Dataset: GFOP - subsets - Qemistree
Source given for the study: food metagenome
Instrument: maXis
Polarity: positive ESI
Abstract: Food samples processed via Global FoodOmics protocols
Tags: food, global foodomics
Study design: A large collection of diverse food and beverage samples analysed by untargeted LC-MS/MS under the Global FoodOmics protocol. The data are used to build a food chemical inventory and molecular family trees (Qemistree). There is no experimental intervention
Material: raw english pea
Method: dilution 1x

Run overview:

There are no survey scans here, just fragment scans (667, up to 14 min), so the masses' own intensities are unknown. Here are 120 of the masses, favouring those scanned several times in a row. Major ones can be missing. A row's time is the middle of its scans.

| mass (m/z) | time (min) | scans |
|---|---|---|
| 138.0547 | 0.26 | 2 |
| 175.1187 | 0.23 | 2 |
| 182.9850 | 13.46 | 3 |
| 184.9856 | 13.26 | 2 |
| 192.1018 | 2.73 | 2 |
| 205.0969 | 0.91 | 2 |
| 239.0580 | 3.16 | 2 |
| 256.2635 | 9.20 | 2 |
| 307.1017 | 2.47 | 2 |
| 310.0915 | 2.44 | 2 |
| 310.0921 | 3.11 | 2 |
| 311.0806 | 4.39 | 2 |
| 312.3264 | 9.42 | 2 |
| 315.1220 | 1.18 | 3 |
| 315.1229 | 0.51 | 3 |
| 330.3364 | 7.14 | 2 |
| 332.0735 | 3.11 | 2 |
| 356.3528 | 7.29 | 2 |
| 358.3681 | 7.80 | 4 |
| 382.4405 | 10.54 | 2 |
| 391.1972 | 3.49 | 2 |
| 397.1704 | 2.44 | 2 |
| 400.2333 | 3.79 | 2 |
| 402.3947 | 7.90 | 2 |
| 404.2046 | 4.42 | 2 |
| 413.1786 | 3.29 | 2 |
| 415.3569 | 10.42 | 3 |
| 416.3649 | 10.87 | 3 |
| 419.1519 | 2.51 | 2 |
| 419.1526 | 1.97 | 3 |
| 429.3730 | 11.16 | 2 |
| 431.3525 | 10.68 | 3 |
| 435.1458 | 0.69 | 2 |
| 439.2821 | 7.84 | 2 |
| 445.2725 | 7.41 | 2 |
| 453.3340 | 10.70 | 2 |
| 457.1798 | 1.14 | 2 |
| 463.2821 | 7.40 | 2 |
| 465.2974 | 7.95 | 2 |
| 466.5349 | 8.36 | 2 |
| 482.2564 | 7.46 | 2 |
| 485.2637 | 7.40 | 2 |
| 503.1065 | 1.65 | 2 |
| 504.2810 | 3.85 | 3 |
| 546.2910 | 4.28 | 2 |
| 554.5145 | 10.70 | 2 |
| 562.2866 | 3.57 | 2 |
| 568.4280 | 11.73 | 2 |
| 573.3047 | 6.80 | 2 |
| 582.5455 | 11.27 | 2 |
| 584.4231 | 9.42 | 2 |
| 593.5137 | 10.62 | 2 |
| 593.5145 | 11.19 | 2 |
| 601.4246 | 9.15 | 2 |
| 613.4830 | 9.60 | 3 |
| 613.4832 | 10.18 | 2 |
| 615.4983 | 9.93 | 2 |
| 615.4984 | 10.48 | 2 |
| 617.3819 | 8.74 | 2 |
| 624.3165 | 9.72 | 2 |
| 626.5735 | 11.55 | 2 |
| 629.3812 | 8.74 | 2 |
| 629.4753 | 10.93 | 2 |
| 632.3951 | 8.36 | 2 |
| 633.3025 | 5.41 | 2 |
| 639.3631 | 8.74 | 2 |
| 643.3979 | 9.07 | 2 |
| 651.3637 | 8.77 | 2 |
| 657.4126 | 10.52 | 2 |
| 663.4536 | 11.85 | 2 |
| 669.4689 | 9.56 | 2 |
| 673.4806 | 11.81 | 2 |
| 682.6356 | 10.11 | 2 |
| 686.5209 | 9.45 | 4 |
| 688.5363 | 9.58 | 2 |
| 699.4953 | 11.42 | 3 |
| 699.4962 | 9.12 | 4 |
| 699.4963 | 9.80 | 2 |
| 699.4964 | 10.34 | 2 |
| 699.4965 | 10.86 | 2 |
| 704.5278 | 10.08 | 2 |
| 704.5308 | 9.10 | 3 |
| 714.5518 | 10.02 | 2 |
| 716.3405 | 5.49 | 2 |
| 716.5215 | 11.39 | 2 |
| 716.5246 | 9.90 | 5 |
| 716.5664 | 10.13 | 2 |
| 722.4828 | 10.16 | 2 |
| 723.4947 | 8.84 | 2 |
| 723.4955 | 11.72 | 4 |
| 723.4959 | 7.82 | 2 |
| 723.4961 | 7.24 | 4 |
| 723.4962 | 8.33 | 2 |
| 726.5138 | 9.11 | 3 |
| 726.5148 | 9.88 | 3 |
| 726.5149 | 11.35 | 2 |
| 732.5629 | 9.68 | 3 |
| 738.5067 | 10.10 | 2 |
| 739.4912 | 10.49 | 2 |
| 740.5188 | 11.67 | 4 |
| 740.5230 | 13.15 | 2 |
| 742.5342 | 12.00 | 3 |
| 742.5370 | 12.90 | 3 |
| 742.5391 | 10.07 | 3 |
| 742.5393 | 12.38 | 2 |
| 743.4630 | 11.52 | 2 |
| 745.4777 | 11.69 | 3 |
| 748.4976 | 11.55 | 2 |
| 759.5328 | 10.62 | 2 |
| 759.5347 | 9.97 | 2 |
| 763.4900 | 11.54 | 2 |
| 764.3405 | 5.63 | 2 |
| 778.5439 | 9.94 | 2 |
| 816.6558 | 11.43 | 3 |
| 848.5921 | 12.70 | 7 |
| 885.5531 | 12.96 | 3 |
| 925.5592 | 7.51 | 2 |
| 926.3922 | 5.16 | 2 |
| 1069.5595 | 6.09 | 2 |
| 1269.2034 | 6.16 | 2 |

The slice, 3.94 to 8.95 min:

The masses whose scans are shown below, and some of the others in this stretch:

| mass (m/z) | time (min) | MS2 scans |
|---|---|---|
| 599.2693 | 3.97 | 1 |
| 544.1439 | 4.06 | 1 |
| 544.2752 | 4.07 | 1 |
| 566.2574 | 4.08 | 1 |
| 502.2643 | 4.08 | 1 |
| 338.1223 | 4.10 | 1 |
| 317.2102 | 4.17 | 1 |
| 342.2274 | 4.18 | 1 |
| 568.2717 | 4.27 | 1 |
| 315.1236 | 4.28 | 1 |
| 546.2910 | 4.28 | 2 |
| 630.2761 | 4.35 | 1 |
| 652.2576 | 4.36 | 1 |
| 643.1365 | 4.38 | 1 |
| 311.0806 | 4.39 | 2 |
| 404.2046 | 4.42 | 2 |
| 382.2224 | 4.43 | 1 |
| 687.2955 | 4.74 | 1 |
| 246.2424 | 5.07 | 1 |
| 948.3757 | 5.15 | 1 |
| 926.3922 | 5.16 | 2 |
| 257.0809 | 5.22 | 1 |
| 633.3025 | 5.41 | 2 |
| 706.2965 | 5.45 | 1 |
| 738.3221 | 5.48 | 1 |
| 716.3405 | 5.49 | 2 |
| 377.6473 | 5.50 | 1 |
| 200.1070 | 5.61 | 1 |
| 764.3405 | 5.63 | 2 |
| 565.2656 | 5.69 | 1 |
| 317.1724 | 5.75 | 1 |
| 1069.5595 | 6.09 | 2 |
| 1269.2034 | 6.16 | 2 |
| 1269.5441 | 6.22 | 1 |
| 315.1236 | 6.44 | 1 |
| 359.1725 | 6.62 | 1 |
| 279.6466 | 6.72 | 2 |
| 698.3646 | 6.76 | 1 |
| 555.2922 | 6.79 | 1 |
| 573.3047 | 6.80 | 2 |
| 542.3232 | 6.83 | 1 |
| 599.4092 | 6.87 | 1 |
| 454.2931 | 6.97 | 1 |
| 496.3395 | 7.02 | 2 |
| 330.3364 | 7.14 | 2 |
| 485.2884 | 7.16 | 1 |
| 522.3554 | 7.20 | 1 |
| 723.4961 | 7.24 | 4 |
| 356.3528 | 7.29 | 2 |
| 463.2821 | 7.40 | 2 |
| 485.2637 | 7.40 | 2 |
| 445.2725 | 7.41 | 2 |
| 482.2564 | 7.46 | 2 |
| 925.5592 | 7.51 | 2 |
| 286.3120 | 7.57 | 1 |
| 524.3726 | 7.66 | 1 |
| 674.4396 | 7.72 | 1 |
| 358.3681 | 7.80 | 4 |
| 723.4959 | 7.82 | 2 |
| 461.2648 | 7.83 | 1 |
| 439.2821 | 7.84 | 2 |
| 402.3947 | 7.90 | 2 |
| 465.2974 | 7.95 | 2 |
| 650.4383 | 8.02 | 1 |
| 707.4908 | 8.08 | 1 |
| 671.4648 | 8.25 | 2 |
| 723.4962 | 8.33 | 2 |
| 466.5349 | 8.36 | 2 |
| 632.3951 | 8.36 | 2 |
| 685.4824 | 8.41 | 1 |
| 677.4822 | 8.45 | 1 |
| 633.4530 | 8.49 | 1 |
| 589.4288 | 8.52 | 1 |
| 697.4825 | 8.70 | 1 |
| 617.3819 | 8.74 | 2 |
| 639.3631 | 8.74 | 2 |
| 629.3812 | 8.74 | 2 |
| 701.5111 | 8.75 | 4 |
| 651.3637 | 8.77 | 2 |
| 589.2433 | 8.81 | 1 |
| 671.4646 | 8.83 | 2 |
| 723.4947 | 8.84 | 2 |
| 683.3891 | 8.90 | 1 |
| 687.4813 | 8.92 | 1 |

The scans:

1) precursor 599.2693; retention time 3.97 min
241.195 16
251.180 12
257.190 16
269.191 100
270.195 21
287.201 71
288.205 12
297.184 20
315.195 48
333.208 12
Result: Likely formula C29H42O13 ([M+H]+, ion C29H43O13+). Estimated probability 0.78. Likely class: Prenol lipids.
Peak assignments: 241.195 C18H25+; 251.180 C19H23+; 257.190 C18H25O+; 269.191 C19H25O+; 287.201 C19H27O2+; 315.195 C20H27O3+; 333.208 C20H29O4+

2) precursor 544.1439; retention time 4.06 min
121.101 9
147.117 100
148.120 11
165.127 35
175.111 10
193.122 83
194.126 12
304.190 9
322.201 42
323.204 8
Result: Fragments with one fitting formula: 147.117 C11H15+, 121.101 C9H13+.

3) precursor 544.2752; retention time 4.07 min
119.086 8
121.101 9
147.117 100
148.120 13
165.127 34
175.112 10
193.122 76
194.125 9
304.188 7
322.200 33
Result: Ion formula probably C26H42NO11+. Estimated probability 0.59.
Peak assignments: 119.086 C9H11+; 121.101 C9H13+; 147.117 C11H15+; 165.127 C11H17O+; 175.112 C12H15O+; 193.122 C12H17O2+; 322.200 C18H28NO4+

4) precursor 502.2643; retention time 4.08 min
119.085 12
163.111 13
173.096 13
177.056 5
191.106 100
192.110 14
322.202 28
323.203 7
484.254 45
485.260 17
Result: Ion formula probably C24H40NO10+. Estimated probability 0.61.
Peak assignments: 119.085 C9H11+; 163.111 C11H15O+; 173.096 C12H13O+; 191.106 C12H15O2+; 322.202 C18H28NO4+; 484.254 C24H38NO9+ loss of H2O; 485.260 C24H39NO9+•

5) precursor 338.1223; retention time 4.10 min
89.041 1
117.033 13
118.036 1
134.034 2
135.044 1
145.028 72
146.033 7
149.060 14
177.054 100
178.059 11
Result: Ion formula probably C16H20NO7+. Estimated probability 0.78.
Peak assignments: 117.033 C8H5O+; 145.028 C9H5O2+; 149.060 C9H9O2+; 177.054 C10H9O3+

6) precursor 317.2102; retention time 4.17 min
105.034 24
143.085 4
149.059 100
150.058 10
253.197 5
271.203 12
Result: Ion formula probably C20H29O3+. This spectrum alone may not be enough to confirm it. Estimated probability 0.58.
Peak assignments: 105.034 C7H5O+; 143.085 C11H11+; 149.059 C9H9O2+

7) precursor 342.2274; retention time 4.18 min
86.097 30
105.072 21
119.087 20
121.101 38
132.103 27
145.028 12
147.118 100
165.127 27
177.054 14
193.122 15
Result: Likely formula C18H31NO5 ([M+H]+, ion C18H32NO5+). Estimated probability 0.86.
Peak assignments: 86.097 C5H12N+; 121.101 C9H13+; 132.103 C6H14NO2+; 145.028 C9H5O2+; 147.118 C11H15+; 165.127 C11H17O+; 177.054 C10H9O3+; 193.122 C12H17O2+

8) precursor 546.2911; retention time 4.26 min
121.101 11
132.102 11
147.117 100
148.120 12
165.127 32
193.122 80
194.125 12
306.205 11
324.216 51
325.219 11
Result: Likely formula C26H43NO11 ([M+H]+, ion C26H44NO11+). Estimated probability 0.82.
Peak assignments: 121.101 C9H13+; 132.102 C6H14NO2+; 147.117 C11H15+; 165.127 C11H17O+; 193.122 C12H17O2+; 306.205 C18H28NO3+; 324.216 C18H30NO4+

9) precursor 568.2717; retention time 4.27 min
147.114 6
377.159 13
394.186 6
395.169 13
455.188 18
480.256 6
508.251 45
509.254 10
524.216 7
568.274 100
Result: Elutes with scan 8, and the two masses fit one molecule, C26H43NO11, as [M+H]+ there and [M+Na]+ here. That would make the ion C26H43NNaO11+.
Possible structures for C26H43NO11 [M+Na]+ (probability): [2,3,4,5-tetraacetyloxy-6-(decylamino)-6-oxohexyl] acetate, CCCCCCCCCCNC(=O)C(OC(C)=O)C(OC(C)=O)C(OC(C)=O)C(COC(C)=O)OC(C)=O, p=0.05; CC(=O)NC1C(OCCCCCCCCCCCC(=O)O)OC(COC(C)=O)C(OC(C)=O)C1OC(C)=O, p=0.05; something else, p=0.90
Peak assignments: 377.159 C18H26NaO7+; 394.186 C20H28NO7+; 455.188 C20H32NaO10+; 480.256 C23H39NNaO8+ loss of C3H4O3; 508.251 C24H39NNaO9+ loss of C2H4O2; 568.274 C26H43NNaO11+ precursor

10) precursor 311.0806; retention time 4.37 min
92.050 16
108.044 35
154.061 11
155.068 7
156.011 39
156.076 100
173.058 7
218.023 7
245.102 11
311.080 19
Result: [M+H]+ of C12H14N4O4S, probably Sulfadimethoxine, COc1cc(NS(=O)(=O)c2ccc(N)cc2)nc(OC)n1. Estimated probability 0.79. Likely class: Benzene and substituted derivatives.
Possible structures for C12H14N4O4S [M+H]+ (probability): Sulfadimethoxine, COc1cc(NS(=O)(=O)c2ccc(N)cc2)nc(OC)n1, p=0.79; sulphamoprine, COc1cc(OC)nc(NS(=O)(=O)c2ccc(N)cc2)n1, p=0.09; Sulfadoxine, COc1ncnc(NS(=O)(=O)c2ccc(N)cc2)c1OC, p=0.05; something else, p=0.07
Peak assignments: 92.050 C6H6N+ (piece *c1ccc(N)cc1); 108.044 C6H6NO+; 154.061 C6H8N3O2+ (piece *Nc1cc(OC)nc(OC)n1); 156.011 C6H6NO2S+ (piece *S(=O)(=O)c1ccc(N)cc1); 156.076 C6H10N3O2+ (piece *Nc1cc(OC)nc(OC)n1); 218.023 C6H8N3O4S+ (piece *S(=O)(=O)Nc1cc(OC)nc(OC)n1); 311.080 C12H15N4O4S+ precursor

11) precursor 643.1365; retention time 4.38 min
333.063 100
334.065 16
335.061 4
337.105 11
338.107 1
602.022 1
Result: Elutes with scan 10, and the two masses fit one molecule, C12H14N4O4S, as [M+H]+ there and [2M+Na]+ here. So this ion is probably C24H28N8NaO8S2+.

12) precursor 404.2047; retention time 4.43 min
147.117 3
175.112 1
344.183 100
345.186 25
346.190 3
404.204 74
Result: Ion formula probably C20H31NNaO6+. Estimated probability 0.75.
Peak assignments: 344.183 C18H27NNaO4+ loss of C2H4O2; 404.204 C20H31NNaO6+ precursor

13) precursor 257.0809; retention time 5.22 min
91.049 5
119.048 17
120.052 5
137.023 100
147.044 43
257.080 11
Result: [M+H]+ of C15H12O4; probably isoliquiritigenin, O=C(C=Cc1ccc(O)cc1)c1ccc(O)cc1O or a near isomer. Estimated probability 0.86. Likely class: Linear 1,3-diarylpropanoids.
Possible structures for C15H12O4 [M+H]+ (probability): isoliquiritigenin, O=C(C=Cc1ccc(O)cc1)c1ccc(O)cc1O, p=0.42; Liquiritigenin, O=C1CC(c2ccc(O)cc2)Oc2cc(O)ccc21, p=0.12; something else, p=0.46
Peak assignments: 137.023 C7H5O3+; 147.044 C9H7O2+; 257.080 C15H13O4+ precursor

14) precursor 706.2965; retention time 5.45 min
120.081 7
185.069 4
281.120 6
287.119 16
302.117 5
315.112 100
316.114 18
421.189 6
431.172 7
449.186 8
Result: Fragments with one fitting formula: 120.081 C8H10N+. Tentative formulas, best first: C37H44N3O11+, score 0.09.

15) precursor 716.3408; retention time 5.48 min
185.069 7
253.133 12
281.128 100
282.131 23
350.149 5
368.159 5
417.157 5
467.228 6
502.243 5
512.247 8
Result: Ion formula probably C37H46N7O8+. Another ion of the same compound would help confirm this. Estimated probability 0.72.
Peak assignments: 253.133 C16H17N2O+; 281.128 C17H17N2O2+; 467.228 C25H31N4O5+; 512.247 C21H34N7O8+

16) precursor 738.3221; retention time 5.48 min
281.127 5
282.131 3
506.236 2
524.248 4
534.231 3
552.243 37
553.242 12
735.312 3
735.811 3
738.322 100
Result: Likely formula C37H45N7O8 ([M+Na]+, ion C37H45N7NaO8+). Estimated probability 0.71.
Peak assignments: 281.127 C15H18N2NaO2+

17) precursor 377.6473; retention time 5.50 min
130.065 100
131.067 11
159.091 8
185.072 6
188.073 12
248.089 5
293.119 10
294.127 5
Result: Fragments with one fitting formula: 159.091 C10H11N2+, 130.065 C9H8N+. Often a marker: 130.065 (indole methylene); isomers are possible.

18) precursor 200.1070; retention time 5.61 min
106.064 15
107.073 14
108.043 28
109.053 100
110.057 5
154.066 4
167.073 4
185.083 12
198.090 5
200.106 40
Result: Tentatively 3-(4-methylanilino)phenol, Cc1ccc(Nc2cccc(O)c2)cc1 or a related isomer (C13H13NO, [M+H]+). Estimated probability 0.50. Likely class: Benzene and substituted derivatives.
Peak assignments: 106.064 C7H8N+ loss of C6H6O; 107.073 C7H9N+•; 109.053 C6H7NO+•; 185.083 C12H11NO+•; 200.106 C13H14NO+ precursor

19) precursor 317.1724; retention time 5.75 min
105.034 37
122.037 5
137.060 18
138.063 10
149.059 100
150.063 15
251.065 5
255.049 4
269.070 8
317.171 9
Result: No annotation.

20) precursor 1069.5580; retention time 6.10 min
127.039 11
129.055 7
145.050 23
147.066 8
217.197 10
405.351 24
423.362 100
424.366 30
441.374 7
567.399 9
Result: [M+H]+ of C54H84O21; probably Soyasaponin bg, CC1=C(O)C(=O)CC(OC2CC(C)(C)CC3C4=CCC5C6(C)CCC(OC7OC(C(=O)O)C(O)C(O)C7OC7OC(CO)C(O)C(O)C7OC7OC(C)C(O)C(O)C7O)C(C)(CO)C6CCC5(C)C4(C)CCC23C)O1 or a near isomer. Estimated probability 0.71.
Peak assignments: 127.039 C6H7O3+; 129.055 C6H9O3+; 145.050 C6H9O4+; 147.066 C6H11O4+; 405.351 C30H45+; 423.362 C30H47O+; 441.374 C30H49O2+

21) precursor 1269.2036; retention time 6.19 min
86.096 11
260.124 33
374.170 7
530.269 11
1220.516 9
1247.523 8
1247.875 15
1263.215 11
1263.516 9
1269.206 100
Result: Fragments with one fitting formula: 86.096 C5H12N+. Often a marker: 86.096 (leucine or isoleucine immonium); isomers are possible.

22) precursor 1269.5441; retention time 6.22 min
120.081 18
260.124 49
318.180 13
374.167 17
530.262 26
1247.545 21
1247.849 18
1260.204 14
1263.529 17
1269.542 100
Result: Fragments with one fitting formula: 120.081 C8H10N+. Often a marker: 120.081 (phenylalanine immonium); isomers are possible.

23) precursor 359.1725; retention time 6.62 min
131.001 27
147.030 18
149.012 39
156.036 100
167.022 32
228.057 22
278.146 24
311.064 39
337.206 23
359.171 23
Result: Unassigned.

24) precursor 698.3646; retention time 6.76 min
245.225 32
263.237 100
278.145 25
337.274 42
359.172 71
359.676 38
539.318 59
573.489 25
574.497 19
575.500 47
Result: Not annotated.

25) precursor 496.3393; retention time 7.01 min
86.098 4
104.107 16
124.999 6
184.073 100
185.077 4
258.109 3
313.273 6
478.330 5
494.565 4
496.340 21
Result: Level 3: LPC 16:0 | C24H50NO7P | [M+H]+. Branching and the place of the chain on the backbone are not determined.
Peak assignments: 104.107 C5H14NO+; 124.999 C2H6O4P+; 184.073 C5H15NO4P+; 313.273 C19H37O3+; 478.330 C24H49NO6P+ loss of H2O; 496.340 C24H51NO7P+ precursor

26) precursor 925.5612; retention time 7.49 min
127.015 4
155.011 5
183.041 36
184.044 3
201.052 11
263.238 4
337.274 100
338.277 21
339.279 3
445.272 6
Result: Likely formula C23H43O7P ([2M+H]+, ion C46H87O14P2+). Estimated probability 0.81. Likely class: Glycerophospholipids. Another ion of the same compound would help confirm this.
Peak assignments: 127.015 C2H8O4P+; 155.011 C3H8O5P+; 183.041 C5H12O5P+; 201.052 C5H14O6P+; 337.274 C21H37O3+; 445.272 C23H42O6P+

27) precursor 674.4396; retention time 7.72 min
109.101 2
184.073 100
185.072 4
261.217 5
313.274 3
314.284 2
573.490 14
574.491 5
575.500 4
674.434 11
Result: Ion formula probably C35H65NO9P+. Estimated probability 0.76. Likely class: Glycerophospholipids.
Peak assignments: 184.073 C5H15NO4P+; 674.434 C35H65NO9P+ precursor

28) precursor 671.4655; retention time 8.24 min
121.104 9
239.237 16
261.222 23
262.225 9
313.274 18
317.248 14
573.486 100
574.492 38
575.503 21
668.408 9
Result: Likely formula C37H67O8P ([M+H]+, ion C37H68O8P+). Estimated probability 0.96. Likely class: Glycerophospholipids.
Peak assignments: 239.237 C16H31O+; 261.222 C18H29O+; 313.274 C19H37O3+; 317.248 C21H33O2+; 573.486 C37H65O4+ loss of H3PO4; 575.503 C37H67O4+ loss of HO4P

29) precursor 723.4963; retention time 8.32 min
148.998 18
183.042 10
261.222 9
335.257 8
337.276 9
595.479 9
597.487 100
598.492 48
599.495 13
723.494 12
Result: Likely formula C41H71O8P ([M+H]+, ion C41H72O8P+). Estimated probability 0.98.
Possible structures for C41H71O8P [M+H]+ (probability): CCC=CCC=CCC=CCCCCCCCC(=O)OC(COC(=O)CCCCCCCC=CCC=CCCCCC)COP(=O)(O)OCC, p=0.47; something else, p=0.53
Peak assignments: 183.042 C5H12O5P+; 261.222 C18H29O+; 335.257 C21H35O3+; 723.494 C41H72O8P+ precursor

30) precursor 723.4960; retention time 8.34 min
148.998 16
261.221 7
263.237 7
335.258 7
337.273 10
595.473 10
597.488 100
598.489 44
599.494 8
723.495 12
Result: Likely formula C41H71O8P ([M+H]+, ion C41H72O8P+). Estimated probability 0.98.
Possible structures for C41H71O8P [M+H]+ (probability): CCC=CCC=CCC=CCCCCCCCC(=O)OC(COC(=O)CCCCCCCC=CCC=CCCCCC)COP(=O)(O)OCC, p=0.47; something else, p=0.53
Peak assignments: 261.221 C18H29O+; 263.237 C18H31O+; 335.258 C21H35O3+; 337.273 C21H37O3+; 595.473 C39H63O4+; 723.495 C41H72O8P+ precursor

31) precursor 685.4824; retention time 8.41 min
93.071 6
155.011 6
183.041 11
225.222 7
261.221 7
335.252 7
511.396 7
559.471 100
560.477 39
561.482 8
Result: Tentatively CCC=CCC=CCC=CCCCCCCCC(=O)OC(COC(=O)CCCCCCCCCCCCCC)COP(=O)(O)OCC or a related isomer (C38H69O8P, [M+H]+). Estimated probability 0.50. Likely class: Glycerophospholipids.
Peak assignments: 93.071 C7H9+; 155.011 C3H8O5P+; 225.222 C15H29O+; 261.221 C18H29O+; 559.471 C36H63O4+

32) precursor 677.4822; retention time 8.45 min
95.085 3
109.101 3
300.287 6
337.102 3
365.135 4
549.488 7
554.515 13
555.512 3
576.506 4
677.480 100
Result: Ion formula probably C34H70NaO11+. Another ion of the same compound would help confirm this.

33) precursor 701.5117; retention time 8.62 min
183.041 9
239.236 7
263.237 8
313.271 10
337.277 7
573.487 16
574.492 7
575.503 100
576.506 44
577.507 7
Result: The ion is C39H74O8P+. Another ion of the same compound would help confirm this. Estimated probability 0.94.
Peak assignments: 183.041 C5H12O5P+; 263.237 C18H31O+; 573.487 C37H65O4+; 575.503 C37H67O4+

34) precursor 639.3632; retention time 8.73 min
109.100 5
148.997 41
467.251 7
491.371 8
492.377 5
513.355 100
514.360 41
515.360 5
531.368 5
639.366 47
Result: Ion formula probably C32H57NaO9P+. Estimated probability 0.50.
Peak assignments: 148.997 C2H7NaO4P+; 491.371 C28H52NaO5+; 639.366 C32H57NaO9P+ precursor

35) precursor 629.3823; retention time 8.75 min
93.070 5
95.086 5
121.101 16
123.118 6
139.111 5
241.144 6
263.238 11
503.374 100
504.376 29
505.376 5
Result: Fragments with one fitting formula: 121.101 C9H13+, 95.086 C7H11+, 93.070 C7H9+.

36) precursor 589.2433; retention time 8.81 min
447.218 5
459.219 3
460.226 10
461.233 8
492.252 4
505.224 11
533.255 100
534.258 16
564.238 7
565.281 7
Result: Tentative formulas, best first: C34H37O9+, score 0.61. Top candidate: [M+H]+ of C34H36O9. If C34H37O9+: assigned ions: 533.255 C32H37O7+, 505.224 C30H33O7+, 461.233 C29H33O5+, 447.218 C28H31O5+.

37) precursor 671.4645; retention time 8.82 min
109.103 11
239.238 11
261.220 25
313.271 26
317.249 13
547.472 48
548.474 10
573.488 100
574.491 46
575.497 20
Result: Likely formula C37H67O8P ([M+H]+, ion C37H68O8P+). Estimated probability 0.98. Likely class: Glycerophospholipids.
Peak assignments: 239.238 C16H31O+; 547.472 C35H63O4+; 573.488 C37H65O4+ loss of H3PO4

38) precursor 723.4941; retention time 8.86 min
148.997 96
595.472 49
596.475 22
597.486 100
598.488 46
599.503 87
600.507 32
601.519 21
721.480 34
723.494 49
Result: Ion formula probably C41H72O8P+. Another ion of the same compound would help confirm this. Estimated probability 0.70.
Peak assignments: 599.503 C39H67O4+; 601.519 C39H69O4+; 723.494 C41H72O8P+ precursor

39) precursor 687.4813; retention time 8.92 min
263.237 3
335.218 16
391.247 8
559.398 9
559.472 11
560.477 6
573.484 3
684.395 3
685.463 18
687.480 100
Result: No annotation.

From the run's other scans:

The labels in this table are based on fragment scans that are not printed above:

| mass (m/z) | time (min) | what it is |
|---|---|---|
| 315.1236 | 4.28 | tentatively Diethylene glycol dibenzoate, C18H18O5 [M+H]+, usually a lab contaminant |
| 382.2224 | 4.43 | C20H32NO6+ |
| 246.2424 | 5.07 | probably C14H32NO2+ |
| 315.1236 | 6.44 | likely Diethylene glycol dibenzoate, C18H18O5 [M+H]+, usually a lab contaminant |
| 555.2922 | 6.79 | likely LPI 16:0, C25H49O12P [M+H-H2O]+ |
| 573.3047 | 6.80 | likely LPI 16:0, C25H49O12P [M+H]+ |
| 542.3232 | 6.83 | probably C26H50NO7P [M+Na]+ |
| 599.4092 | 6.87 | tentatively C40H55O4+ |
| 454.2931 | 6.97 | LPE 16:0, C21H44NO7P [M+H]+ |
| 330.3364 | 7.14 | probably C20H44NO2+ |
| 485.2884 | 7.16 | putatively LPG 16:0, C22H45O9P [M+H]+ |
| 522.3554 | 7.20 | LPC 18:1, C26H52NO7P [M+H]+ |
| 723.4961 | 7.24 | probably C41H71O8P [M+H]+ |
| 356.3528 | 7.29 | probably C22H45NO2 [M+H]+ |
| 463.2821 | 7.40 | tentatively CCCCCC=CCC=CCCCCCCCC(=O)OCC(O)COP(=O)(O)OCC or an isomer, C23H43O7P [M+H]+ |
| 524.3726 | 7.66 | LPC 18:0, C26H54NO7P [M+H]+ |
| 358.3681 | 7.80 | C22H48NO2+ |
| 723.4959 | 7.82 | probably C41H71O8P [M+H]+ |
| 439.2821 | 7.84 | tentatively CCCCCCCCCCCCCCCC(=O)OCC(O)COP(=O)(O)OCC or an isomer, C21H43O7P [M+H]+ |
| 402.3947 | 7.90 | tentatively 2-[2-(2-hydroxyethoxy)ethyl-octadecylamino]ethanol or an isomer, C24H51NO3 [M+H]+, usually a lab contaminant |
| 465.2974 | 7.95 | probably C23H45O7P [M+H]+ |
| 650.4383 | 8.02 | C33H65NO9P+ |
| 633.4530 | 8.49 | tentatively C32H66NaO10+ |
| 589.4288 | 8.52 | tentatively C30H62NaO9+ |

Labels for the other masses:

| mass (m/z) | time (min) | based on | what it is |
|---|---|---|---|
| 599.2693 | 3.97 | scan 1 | probably C29H42O13 [M+H]+ |
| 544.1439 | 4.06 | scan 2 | not assigned |
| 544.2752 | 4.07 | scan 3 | tentatively C26H42NO11+ |
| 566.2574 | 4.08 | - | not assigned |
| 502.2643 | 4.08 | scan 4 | tentatively C24H40NO10+ |
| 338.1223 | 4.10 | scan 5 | tentatively C16H20NO7+ |
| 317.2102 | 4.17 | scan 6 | tentatively C20H29O3+ |
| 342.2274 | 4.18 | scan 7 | probably C18H31NO5 [M+H]+ |
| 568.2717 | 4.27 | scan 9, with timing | probably [M+Na]+ of the molecule that gives 546.2910 (C26H43NO11) |
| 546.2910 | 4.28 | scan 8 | probably C26H43NO11 [M+H]+ |
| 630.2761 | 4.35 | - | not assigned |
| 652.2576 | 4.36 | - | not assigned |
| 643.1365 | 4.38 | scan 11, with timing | probably [2M+Na]+ of the molecule that gives 311.0806 (likely Sulfadimethoxine), often an added standard |
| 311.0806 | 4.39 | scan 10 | likely Sulfadimethoxine, C12H14N4O4S [M+H]+, often an added standard |
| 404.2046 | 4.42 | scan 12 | tentatively C20H31NNaO6+ |
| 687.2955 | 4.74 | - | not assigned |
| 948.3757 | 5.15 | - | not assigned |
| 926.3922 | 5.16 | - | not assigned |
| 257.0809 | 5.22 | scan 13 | likely isoliquiritigenin or an isomer, C15H12O4 [M+H]+ |
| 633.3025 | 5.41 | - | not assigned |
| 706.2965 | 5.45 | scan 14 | not assigned |
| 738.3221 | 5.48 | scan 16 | probably C37H45N7O8 [M+Na]+ |
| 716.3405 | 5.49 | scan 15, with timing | probably [M+H]+ of the molecule that gives 738.3221 (C37H45N7O8) |
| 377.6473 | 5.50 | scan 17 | not assigned |
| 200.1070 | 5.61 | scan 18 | tentatively 3-(4-methylanilino)phenol or an isomer, C13H13NO [M+H]+ |
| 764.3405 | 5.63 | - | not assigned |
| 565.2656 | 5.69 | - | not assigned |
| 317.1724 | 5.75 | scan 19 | not assigned |
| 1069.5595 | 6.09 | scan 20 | likely Soyasaponin bg or an isomer, C54H84O21 [M+H]+ |
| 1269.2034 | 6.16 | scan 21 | not assigned |
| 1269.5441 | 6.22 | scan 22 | not assigned |
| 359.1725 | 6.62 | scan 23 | not assigned |
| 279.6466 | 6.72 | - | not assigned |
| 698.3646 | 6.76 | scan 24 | not assigned |
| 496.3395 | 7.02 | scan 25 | LPC 16:0, C24H50NO7P [M+H]+ |
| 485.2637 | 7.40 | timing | probably [M+Na]+ of the molecule that gives 463.2821 (tentatively CCCCCC=CCC=CCCCCCCCC(=O)OCC(O)COP(=O)(O)OCC or an isomer) |
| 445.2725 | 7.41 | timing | probably [M+H-H2O]+ of the molecule that gives 463.2821 (tentatively CCCCCC=CCC=CCCCCCCCC(=O)OCC(O)COP(=O)(O)OCC or an isomer) |
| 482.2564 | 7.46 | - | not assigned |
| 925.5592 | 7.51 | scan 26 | probably C23H43O7P [2M+H]+ |
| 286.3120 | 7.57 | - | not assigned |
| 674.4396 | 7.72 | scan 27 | tentatively C35H65NO9P+ |
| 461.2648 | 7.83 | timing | probably [M+Na]+ of the molecule that gives 439.2821 (tentatively CCCCCCCCCCCCCCCC(=O)OCC(O)COP(=O)(O)OCC or an isomer) |
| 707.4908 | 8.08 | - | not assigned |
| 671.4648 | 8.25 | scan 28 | probably C37H67O8P [M+H]+ |
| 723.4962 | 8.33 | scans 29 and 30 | probably C41H71O8P [M+H]+ |
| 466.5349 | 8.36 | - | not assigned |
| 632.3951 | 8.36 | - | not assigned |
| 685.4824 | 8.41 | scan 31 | tentatively CCC=CCC=CCC=CCCCCCCCC(=O)OC(COC(=O)CCCCCCCCCCCCCC)COP(=O)(O)OCC or an isomer, C38H69O8P [M+H]+ |
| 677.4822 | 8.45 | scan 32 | tentatively C34H70NaO11+ |
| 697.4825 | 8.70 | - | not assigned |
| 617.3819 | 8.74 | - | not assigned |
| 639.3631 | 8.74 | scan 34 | tentatively C32H57NaO9P+ |
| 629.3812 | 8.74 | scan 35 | not assigned |
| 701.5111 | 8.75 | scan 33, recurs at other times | probably C39H74O8P+ (perhaps background, or a peak's tail) |
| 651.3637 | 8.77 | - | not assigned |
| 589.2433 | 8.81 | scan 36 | not assigned |
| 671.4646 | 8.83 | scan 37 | probably C37H67O8P [M+H]+ |
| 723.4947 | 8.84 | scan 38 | tentatively C41H72O8P+ |
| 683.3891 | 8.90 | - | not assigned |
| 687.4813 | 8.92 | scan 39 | not assigned |

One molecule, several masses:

- At 4.28 min, 2 masses probably come from one molecule, C26H43NO11: 546.2910 [M+H]+ and 568.2717 [M+Na]+.
- At 4.39 min, 2 masses probably come from one molecule, likely Sulfadimethoxine (C12H14N4O4S), often an added standard: 311.0806 [M+H]+ and 643.1365 [2M+Na]+.
- At 5.48 min, 2 masses probably come from one molecule, C37H45N7O8: 738.3221 [M+Na]+ and 716.3405 [M+H]+.
- At 7.40 min, 3 masses probably come from one molecule, tentatively CCCCCC=CCC=CCCCCCCCC(=O)OCC(O)COP(=O)(O)OCC or an isomer (C23H43O7P): 463.2821 [M+H]+, 485.2637 [M+Na]+ and 445.2725 [M+H-H2O]+.
- At 7.84 min, 2 masses probably come from one molecule, tentatively CCCCCCCCCCCCCCCC(=O)OCC(O)COP(=O)(O)OCC or an isomer (C21H43O7P): 439.2821 [M+H]+ and 461.2648 [M+Na]+.